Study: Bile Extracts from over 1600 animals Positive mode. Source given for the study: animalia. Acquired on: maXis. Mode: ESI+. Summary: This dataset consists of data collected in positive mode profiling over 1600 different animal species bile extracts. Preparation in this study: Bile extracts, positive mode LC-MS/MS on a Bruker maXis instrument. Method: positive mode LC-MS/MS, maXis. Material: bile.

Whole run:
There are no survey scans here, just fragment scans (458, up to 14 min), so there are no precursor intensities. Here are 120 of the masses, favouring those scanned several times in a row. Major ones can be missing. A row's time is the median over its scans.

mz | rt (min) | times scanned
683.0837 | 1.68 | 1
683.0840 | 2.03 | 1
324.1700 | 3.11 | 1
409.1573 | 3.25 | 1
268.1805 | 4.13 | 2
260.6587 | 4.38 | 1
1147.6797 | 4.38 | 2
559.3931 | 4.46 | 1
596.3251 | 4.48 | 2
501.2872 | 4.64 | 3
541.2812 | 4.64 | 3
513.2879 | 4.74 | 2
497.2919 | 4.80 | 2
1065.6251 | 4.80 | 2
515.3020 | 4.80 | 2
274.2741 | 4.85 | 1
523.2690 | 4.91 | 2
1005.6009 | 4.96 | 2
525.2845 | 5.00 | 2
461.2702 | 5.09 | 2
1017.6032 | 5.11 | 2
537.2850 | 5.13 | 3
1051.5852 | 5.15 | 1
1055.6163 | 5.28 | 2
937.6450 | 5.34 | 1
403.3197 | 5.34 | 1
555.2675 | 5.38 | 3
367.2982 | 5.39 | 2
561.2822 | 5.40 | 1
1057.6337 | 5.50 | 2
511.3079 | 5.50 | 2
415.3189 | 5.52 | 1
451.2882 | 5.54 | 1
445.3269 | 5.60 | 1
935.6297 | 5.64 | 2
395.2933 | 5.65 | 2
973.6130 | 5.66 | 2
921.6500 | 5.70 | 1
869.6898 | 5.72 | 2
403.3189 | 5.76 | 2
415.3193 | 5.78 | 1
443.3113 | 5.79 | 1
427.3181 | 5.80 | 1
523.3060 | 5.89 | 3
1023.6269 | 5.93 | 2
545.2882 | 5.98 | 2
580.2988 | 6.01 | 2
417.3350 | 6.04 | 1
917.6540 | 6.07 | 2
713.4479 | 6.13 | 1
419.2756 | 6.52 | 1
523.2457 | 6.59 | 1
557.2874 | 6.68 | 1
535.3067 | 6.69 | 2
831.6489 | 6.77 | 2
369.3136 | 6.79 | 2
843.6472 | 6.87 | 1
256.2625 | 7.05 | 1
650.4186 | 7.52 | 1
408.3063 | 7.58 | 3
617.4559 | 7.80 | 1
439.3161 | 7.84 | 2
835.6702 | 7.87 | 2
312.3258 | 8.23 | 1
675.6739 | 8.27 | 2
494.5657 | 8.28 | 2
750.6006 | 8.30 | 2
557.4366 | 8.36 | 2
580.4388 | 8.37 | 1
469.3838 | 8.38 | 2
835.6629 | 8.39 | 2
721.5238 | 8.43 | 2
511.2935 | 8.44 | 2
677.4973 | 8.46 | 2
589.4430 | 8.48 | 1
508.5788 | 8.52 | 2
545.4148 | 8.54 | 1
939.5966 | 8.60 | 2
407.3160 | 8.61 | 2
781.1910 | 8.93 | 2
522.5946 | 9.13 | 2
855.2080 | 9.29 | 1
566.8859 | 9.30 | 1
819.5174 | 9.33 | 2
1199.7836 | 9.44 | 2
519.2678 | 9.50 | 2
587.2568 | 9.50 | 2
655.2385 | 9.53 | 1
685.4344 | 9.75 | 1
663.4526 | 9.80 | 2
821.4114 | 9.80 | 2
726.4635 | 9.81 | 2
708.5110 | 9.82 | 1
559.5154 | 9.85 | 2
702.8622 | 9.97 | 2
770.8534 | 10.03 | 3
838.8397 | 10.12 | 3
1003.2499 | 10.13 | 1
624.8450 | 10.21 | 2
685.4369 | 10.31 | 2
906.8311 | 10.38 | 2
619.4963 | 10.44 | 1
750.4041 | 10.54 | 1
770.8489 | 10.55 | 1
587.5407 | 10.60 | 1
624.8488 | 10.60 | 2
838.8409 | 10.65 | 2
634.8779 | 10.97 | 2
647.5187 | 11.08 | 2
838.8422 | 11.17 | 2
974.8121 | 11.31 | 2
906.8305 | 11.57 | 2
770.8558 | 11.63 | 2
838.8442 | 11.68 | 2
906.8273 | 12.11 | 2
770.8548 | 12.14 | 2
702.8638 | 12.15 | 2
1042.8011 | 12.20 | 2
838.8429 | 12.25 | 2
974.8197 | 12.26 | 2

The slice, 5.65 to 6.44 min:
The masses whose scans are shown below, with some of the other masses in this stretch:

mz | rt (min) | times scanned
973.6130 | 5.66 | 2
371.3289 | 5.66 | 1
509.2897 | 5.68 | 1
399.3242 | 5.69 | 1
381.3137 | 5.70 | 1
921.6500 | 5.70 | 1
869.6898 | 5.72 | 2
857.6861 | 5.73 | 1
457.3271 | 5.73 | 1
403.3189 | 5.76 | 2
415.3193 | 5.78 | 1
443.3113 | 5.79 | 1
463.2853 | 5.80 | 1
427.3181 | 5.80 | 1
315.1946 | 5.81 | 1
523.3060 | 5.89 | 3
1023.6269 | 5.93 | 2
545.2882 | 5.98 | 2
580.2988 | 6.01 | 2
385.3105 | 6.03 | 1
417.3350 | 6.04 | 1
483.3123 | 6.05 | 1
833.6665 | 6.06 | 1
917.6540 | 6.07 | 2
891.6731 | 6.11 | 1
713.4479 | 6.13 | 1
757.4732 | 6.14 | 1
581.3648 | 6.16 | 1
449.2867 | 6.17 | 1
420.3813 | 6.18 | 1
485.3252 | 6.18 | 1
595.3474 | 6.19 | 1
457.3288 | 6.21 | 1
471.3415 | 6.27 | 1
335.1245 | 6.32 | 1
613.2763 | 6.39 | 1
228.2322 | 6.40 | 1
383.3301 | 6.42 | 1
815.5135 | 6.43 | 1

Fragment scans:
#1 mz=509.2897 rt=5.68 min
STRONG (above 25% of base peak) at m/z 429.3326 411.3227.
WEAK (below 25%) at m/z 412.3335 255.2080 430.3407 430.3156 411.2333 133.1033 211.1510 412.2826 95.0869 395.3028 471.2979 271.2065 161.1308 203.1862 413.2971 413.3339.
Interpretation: [M+Na]+ of C26H46O6S; a weak lead is CC(CCCCCOS(=O)(=O)O)C1CCC2C3C(O)CC4CC(O)CCC4(C)C3CCC12C or something close to it.
Ranked candidates for C26H46O6S [M+Na]+:
- CC(CCCCCOS(=O)(=O)O)C1CCC2C3C(O)CC4CC(O)CCC4(C)C3CCC12C, p=10%
- not listed, p=90%
Assigned peaks:
- 429.3326 C26H46NaO3+ loss of SO3
- 411.3227 C26H44NaO2+ loss of H2O4S
- 211.1510 C13H23S+
- 133.1033 C7H17S+
- 95.0869 C7H11+

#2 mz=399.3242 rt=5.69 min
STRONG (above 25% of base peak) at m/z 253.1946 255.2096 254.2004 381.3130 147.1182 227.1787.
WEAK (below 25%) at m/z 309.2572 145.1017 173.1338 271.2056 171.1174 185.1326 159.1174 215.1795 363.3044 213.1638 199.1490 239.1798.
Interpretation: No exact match. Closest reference: Anhydroscymnol, CC(CCC1OCC1CO)C1CCC2C3C(O)CC4CC(O)CCC4(C)C3CC(O)C12C ([M+H-2H2O]+ 415.3207), shifted by -15.9949 (-O). Ion formula C27H43O2+. Treat the relationship as a lead only.
Assigned peaks:
- 381.3130 C27H41O+ loss of H2O
- 363.3044 C27H39+ loss of 2 H2O
- 271.2056 C19H27O+
- 255.2096 C19H27+
- 253.1946 C19H25+
- 239.1798 C18H23+
- 227.1787 C17H23+
- 215.1795 C16H23+
- 213.1638 C16H21+
- 199.1490 C15H19+
- 185.1326 C14H17+
- 173.1338 C13H17+
- 171.1174 C13H15+
- 159.1174 C12H15+
- 145.1017 C11H13+

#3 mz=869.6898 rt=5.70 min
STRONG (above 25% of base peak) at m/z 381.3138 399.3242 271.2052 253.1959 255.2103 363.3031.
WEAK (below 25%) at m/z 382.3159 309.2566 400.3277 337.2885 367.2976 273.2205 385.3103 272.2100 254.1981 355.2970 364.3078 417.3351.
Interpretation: Ion formula probably C54H93O8+. This ion alone may not settle the call.
Assigned peaks:
- 417.3351 C27H45O3+
- 399.3242 C27H43O2+
- 385.3103 C26H41O2+
- 381.3138 C27H41O+
- 367.2976 C26H39O+
- 363.3031 C27H39+
- 355.2970 C25H39O+
- 337.2885 C25H37+
- 309.2566 C23H33+
- 273.2205 C19H29O+
- 271.2052 C19H27O+
- 255.2103 C19H27+
- 253.1959 C19H25+

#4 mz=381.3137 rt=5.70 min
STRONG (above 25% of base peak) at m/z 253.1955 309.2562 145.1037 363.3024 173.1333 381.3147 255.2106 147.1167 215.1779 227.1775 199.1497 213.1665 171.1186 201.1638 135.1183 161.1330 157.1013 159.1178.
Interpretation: Ion formula probably C27H41O+.
Assigned peaks:
- 381.3147 precursor
- 363.3024 C27H39+ loss of H2O
- 309.2562 C23H33+ loss of C4H8O
- 255.2106 C19H27+
- 253.1955 C19H25+
- 227.1775 C17H23+
- 215.1779 C16H23+
- 201.1638 C15H21+
- 199.1497 C15H19+
- 173.1333 C13H17+
- 161.1330 C12H17+
- 159.1178 C12H15+
- 157.1013 C12H13+
- 147.1167 C11H15+

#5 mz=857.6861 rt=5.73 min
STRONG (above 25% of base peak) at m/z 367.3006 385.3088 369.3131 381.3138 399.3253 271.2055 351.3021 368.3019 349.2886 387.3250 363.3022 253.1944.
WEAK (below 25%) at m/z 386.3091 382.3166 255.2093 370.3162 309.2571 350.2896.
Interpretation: Unassigned.

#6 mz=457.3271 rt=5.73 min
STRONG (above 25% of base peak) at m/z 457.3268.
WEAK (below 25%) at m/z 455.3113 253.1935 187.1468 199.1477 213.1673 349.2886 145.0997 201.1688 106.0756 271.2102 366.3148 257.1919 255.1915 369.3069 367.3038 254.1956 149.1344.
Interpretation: Composition C27H46NaO4+; not identified further. This ion alone may not settle the call.
Assigned peaks:
- 457.3268 precursor
- 257.1919 C18H25O+
- 255.1915 C13H28NaO3+
- 199.1477 C15H19+

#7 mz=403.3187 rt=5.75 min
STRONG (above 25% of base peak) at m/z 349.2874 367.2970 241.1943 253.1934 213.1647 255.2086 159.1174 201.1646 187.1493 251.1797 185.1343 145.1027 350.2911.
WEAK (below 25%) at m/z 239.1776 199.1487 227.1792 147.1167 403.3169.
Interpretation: Composition C26H43O3+; not identified further.
Assigned peaks:
- 403.3169 precursor
- 367.2970 C26H39O+ loss of 2 H2O
- 349.2874 C26H37+ loss of 3 H2O
- 255.2086 C19H27+
- 241.1943 C18H25+
- 227.1792 C17H23+
- 213.1647 C16H21+
- 201.1646 C15H21+
- 199.1487 C15H19+
- 187.1493 C14H19+
- 159.1174 C12H15+
- 147.1167 C11H15+

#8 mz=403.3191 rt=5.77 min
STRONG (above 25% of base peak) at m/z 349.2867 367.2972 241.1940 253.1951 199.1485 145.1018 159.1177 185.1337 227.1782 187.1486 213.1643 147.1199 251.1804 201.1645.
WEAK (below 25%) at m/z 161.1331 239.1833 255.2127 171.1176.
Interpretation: Composition C26H43O3+; not identified further.
Assigned peaks:
- 367.2972 C26H39O+ loss of 2 H2O
- 349.2867 C26H37+ loss of 3 H2O
- 255.2127 C19H27+
- 241.1940 C18H25+
- 227.1782 C17H23+
- 213.1643 C16H21+
- 201.1645 C15H21+
- 199.1485 C15H19+
- 187.1486 C14H19+
- 185.1337 C14H17+
- 171.1176 C13H15+
- 161.1331 C12H17+
- 159.1177 C12H15+
- 145.1018 C11H13+

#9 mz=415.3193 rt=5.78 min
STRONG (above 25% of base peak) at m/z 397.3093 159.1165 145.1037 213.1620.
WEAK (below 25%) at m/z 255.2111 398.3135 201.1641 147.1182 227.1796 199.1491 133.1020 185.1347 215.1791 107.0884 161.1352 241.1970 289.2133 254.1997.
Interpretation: Composition C27H43O3+; not identified further. Likely class: Steroids and steroid derivatives.
Assigned peaks:
- 397.3093 C27H41O2+ loss of H2O
- 289.2133 C19H29O2+
- 255.2111 C19H27+
- 241.1970 C18H25+
- 227.1796 C17H23+
- 215.1791 C16H23+
- 213.1620 C16H21+
- 201.1641 C15H21+
- 199.1491 C15H19+
- 159.1165 C12H15+
- 133.1020 C10H13+

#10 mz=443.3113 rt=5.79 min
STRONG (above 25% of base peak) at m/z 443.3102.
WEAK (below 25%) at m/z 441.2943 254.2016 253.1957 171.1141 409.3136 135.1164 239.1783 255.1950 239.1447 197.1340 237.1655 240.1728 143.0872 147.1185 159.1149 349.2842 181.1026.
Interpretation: Ion formula probably C28H43O4+. This scan alone may not settle the call.
Assigned peaks:
- 443.3102 precursor
- 255.1950 C15H27O3+
- 253.1957 C19H25+
- 239.1783 C18H23+
- 239.1447 C17H19O+
- 237.1655 C18H21+
- 197.1340 C15H17+
- 181.1026 C14H13+
- 135.1164 C10H15+

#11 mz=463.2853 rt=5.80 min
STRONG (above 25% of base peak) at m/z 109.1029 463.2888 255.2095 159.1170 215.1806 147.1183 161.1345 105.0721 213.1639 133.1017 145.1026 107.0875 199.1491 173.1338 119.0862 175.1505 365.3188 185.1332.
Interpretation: Fragments with one fitting formula: 159.1170 C12H15+, 133.1017 C10H13+, 119.0862 C9H11+.

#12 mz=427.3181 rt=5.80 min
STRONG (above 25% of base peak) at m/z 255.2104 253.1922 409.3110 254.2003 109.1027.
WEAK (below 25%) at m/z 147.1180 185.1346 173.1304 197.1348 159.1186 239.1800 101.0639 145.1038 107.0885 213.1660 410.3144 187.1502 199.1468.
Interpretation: Composition C28H43O3+; not identified further.

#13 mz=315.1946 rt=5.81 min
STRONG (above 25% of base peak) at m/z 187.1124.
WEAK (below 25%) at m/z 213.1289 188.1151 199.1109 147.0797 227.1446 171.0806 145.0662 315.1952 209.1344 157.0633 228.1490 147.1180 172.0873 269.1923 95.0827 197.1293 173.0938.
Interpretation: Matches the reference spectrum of 1,4a-dimethyl-9-oxo-7-propan-2-yl-3,4,10,10a-tetrahydro-2H-phenanthrene-1-carboxylic acid. Formula C20H26O3, ion [M+H]+, structure CC(C)c1ccc2c(c1)C(=O)CC1C(C)(C(=O)O)CCCC21C.
Assigned peaks:
- 315.1952 precursor
- 227.1446 C16H19O+ loss of C4H8O2
- 213.1289 C15H17O+
- 199.1109 C14H15O+
- 187.1124 C13H15O+
- 171.0806 C12H11O+
- 157.0633 C11H9O+
- 147.1180 C11H15+
- 147.0797 C10H11O+

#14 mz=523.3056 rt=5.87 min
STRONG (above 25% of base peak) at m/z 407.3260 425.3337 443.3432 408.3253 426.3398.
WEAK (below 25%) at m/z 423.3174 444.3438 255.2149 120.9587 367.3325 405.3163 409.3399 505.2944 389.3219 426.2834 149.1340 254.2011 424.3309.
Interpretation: Composition C27H48NaO6S+; not identified further. This scan alone may not settle the call. Some main peaks are unassigned, so the spectrum may be mixed.

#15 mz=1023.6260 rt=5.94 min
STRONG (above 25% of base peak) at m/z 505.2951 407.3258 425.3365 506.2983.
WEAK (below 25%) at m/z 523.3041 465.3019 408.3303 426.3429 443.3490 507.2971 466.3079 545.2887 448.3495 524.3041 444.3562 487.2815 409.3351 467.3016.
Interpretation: C54H96NaO12S2+; most likely C27H48O6S as [2M+Na]+. No structure assigned. This ion alone may not settle the call.
Assigned peaks:
- 425.3365 C27H46NaO2+
- 407.3258 C27H44NaO+

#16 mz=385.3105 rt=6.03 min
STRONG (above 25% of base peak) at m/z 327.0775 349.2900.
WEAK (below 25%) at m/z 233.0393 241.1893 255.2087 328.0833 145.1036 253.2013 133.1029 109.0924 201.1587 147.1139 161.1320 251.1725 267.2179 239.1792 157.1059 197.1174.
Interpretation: Composition C26H41O2+; not identified further. This scan alone may not settle the call. Some main peaks are unassigned, so the spectrum may be mixed.

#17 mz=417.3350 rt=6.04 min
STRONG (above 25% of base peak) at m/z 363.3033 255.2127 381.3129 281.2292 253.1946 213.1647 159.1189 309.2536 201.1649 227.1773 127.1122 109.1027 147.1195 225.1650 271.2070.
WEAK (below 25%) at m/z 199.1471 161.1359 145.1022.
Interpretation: Composition C27H45O3+; not identified further. Likely class: Steroids and steroid derivatives.
Assigned peaks:
- 381.3129 C27H41O+ loss of 2 H2O
- 363.3033 C27H39+ loss of 3 H2O
- 271.2070 C19H27O+
- 255.2127 C19H27+
- 227.1773 C17H23+
- 225.1650 C17H21+
- 213.1647 C16H21+
- 201.1649 C15H21+
- 199.1471 C15H19+
- 145.1022 C11H13+
- 127.1122 C8H15O+

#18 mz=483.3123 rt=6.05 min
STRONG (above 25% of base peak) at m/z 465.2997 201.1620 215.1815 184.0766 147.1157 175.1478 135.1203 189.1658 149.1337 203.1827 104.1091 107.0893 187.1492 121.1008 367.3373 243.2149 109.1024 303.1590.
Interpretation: Precursor loses H2O to 465.2997. Fragments with one fitting formula: 149.1337 C11H17+, 109.1024 C8H13+.

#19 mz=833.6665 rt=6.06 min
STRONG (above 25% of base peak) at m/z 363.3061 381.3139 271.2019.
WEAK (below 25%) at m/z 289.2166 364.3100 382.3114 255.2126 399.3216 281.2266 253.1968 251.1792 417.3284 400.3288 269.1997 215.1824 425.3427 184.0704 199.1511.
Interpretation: Unknown.

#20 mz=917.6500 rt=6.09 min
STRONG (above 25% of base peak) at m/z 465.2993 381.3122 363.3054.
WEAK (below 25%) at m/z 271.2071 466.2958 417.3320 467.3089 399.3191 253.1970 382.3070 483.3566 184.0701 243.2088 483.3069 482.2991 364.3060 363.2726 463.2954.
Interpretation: Ion formula probably C54H90N2NaO8+. This ion alone may not settle the call.
Assigned peaks:
- 363.3054 C27H39+
- 363.2726 C19H39O6+
- 271.2071 C19H27O+
- 253.1970 C19H25+

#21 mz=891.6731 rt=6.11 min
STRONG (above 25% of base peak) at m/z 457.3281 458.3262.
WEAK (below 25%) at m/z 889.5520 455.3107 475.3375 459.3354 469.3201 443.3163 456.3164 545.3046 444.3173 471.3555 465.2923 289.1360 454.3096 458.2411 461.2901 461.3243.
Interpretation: Ion formula probably C54H92NaO8+.
Assigned peaks:
- 545.3046 C29H46NaO8+

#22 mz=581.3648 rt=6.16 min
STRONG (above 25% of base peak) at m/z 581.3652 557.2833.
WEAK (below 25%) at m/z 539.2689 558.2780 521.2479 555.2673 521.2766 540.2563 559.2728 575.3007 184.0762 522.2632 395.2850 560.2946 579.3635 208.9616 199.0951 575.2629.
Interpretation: Composition C30H54NaO9+; not identified further. This ion alone may not settle the call.

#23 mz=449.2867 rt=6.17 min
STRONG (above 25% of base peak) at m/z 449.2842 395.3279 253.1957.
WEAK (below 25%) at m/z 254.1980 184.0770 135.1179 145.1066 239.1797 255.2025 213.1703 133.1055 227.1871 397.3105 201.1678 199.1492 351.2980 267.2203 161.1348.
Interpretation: Fragments with one fitting formula: 135.1179 C10H15+.

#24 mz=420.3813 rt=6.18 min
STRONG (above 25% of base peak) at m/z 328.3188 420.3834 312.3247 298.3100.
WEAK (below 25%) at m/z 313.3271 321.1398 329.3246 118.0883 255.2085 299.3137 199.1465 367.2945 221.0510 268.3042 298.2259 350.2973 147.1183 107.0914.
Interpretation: Ion formula probably C27H50NO2+.
Assigned peaks:
- 420.3834 precursor
- 328.3188 C20H42NO2+ loss of C7H8
- 312.3247 C20H42NO+
- 298.3100 C19H40NO+
- 199.1465 C15H19+

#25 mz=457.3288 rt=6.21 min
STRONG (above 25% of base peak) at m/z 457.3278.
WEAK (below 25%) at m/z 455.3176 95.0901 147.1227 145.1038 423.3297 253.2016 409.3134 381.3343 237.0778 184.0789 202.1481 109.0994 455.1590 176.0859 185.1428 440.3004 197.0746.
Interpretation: Composition C29H45O4+; not identified further. This scan alone may not settle the call.

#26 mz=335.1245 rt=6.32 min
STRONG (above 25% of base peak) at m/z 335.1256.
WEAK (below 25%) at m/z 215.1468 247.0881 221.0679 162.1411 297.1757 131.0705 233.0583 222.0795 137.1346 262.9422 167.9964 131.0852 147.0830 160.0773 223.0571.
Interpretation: Ion formula probably C19H20NaO4+. This ion alone may not settle the call.

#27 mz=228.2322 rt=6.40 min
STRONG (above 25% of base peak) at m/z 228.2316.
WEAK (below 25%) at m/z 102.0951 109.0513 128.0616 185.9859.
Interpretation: Ion formula probably C14H30NO+. This scan alone may not settle the call.

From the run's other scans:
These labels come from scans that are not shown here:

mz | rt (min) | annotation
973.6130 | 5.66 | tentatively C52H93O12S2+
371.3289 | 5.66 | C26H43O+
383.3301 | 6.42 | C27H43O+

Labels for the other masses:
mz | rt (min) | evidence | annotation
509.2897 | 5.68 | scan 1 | tentatively CC(CCCCCOS(=O)(=O)O)C1CCC2C3C(O)CC4CC(O)CCC4(C)C3CCC12C or an isomer, C26H46O6S [M+Na]+
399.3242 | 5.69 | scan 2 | C27H43O2+
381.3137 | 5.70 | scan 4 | tentatively C27H41O+
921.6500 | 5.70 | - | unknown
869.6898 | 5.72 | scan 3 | tentatively C54H93O8+
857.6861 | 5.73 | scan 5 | unknown
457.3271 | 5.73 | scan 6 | probably C27H46NaO4+
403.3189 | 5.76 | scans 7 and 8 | C26H43O3+
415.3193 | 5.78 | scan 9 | C27H43O3+
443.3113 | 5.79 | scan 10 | tentatively C28H43O4+
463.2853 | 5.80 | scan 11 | unknown
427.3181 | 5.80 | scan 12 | probably C28H43O3+
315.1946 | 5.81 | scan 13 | putatively 1,4a-dimethyl-9-oxo-7-propan-2-yl-3,4,10,10a-tetrahydro-2H-phenanthrene-1-carboxylic acid, C20H26O3 [M+H]+
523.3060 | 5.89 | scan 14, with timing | probably [M+Na]+ of the molecule that gives 1023.6269 (C27H48O6S)
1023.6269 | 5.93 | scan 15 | probably C27H48O6S [2M+Na]+
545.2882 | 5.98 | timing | probably [M+2Na-H]+ of the molecule that gives 1023.6269 (C27H48O6S)
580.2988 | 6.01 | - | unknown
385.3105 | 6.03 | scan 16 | probably C26H41O2+ (the spectrum may be mixed)
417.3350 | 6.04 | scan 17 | C27H45O3+
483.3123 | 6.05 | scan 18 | unknown
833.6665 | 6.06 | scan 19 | unknown
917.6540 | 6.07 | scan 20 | tentatively C54H90N2NaO8+
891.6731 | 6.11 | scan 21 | tentatively C54H92NaO8+
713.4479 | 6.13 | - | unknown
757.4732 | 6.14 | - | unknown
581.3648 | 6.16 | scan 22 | probably C30H54NaO9+
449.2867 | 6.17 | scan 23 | unknown
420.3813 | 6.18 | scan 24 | tentatively C27H50NO2+
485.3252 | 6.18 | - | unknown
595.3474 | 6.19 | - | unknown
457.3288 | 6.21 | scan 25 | probably C29H45O4+
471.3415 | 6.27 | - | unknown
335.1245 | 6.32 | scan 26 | tentatively C19H20NaO4+
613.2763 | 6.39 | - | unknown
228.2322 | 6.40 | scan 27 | tentatively C14H30NO+
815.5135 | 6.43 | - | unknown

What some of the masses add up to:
- At 5.93 min, 3 masses probably come from one molecule, C27H48O6S: 1023.6269 [2M+Na]+, 523.3060 [M+Na]+ and 545.2882 [M+2Na-H]+.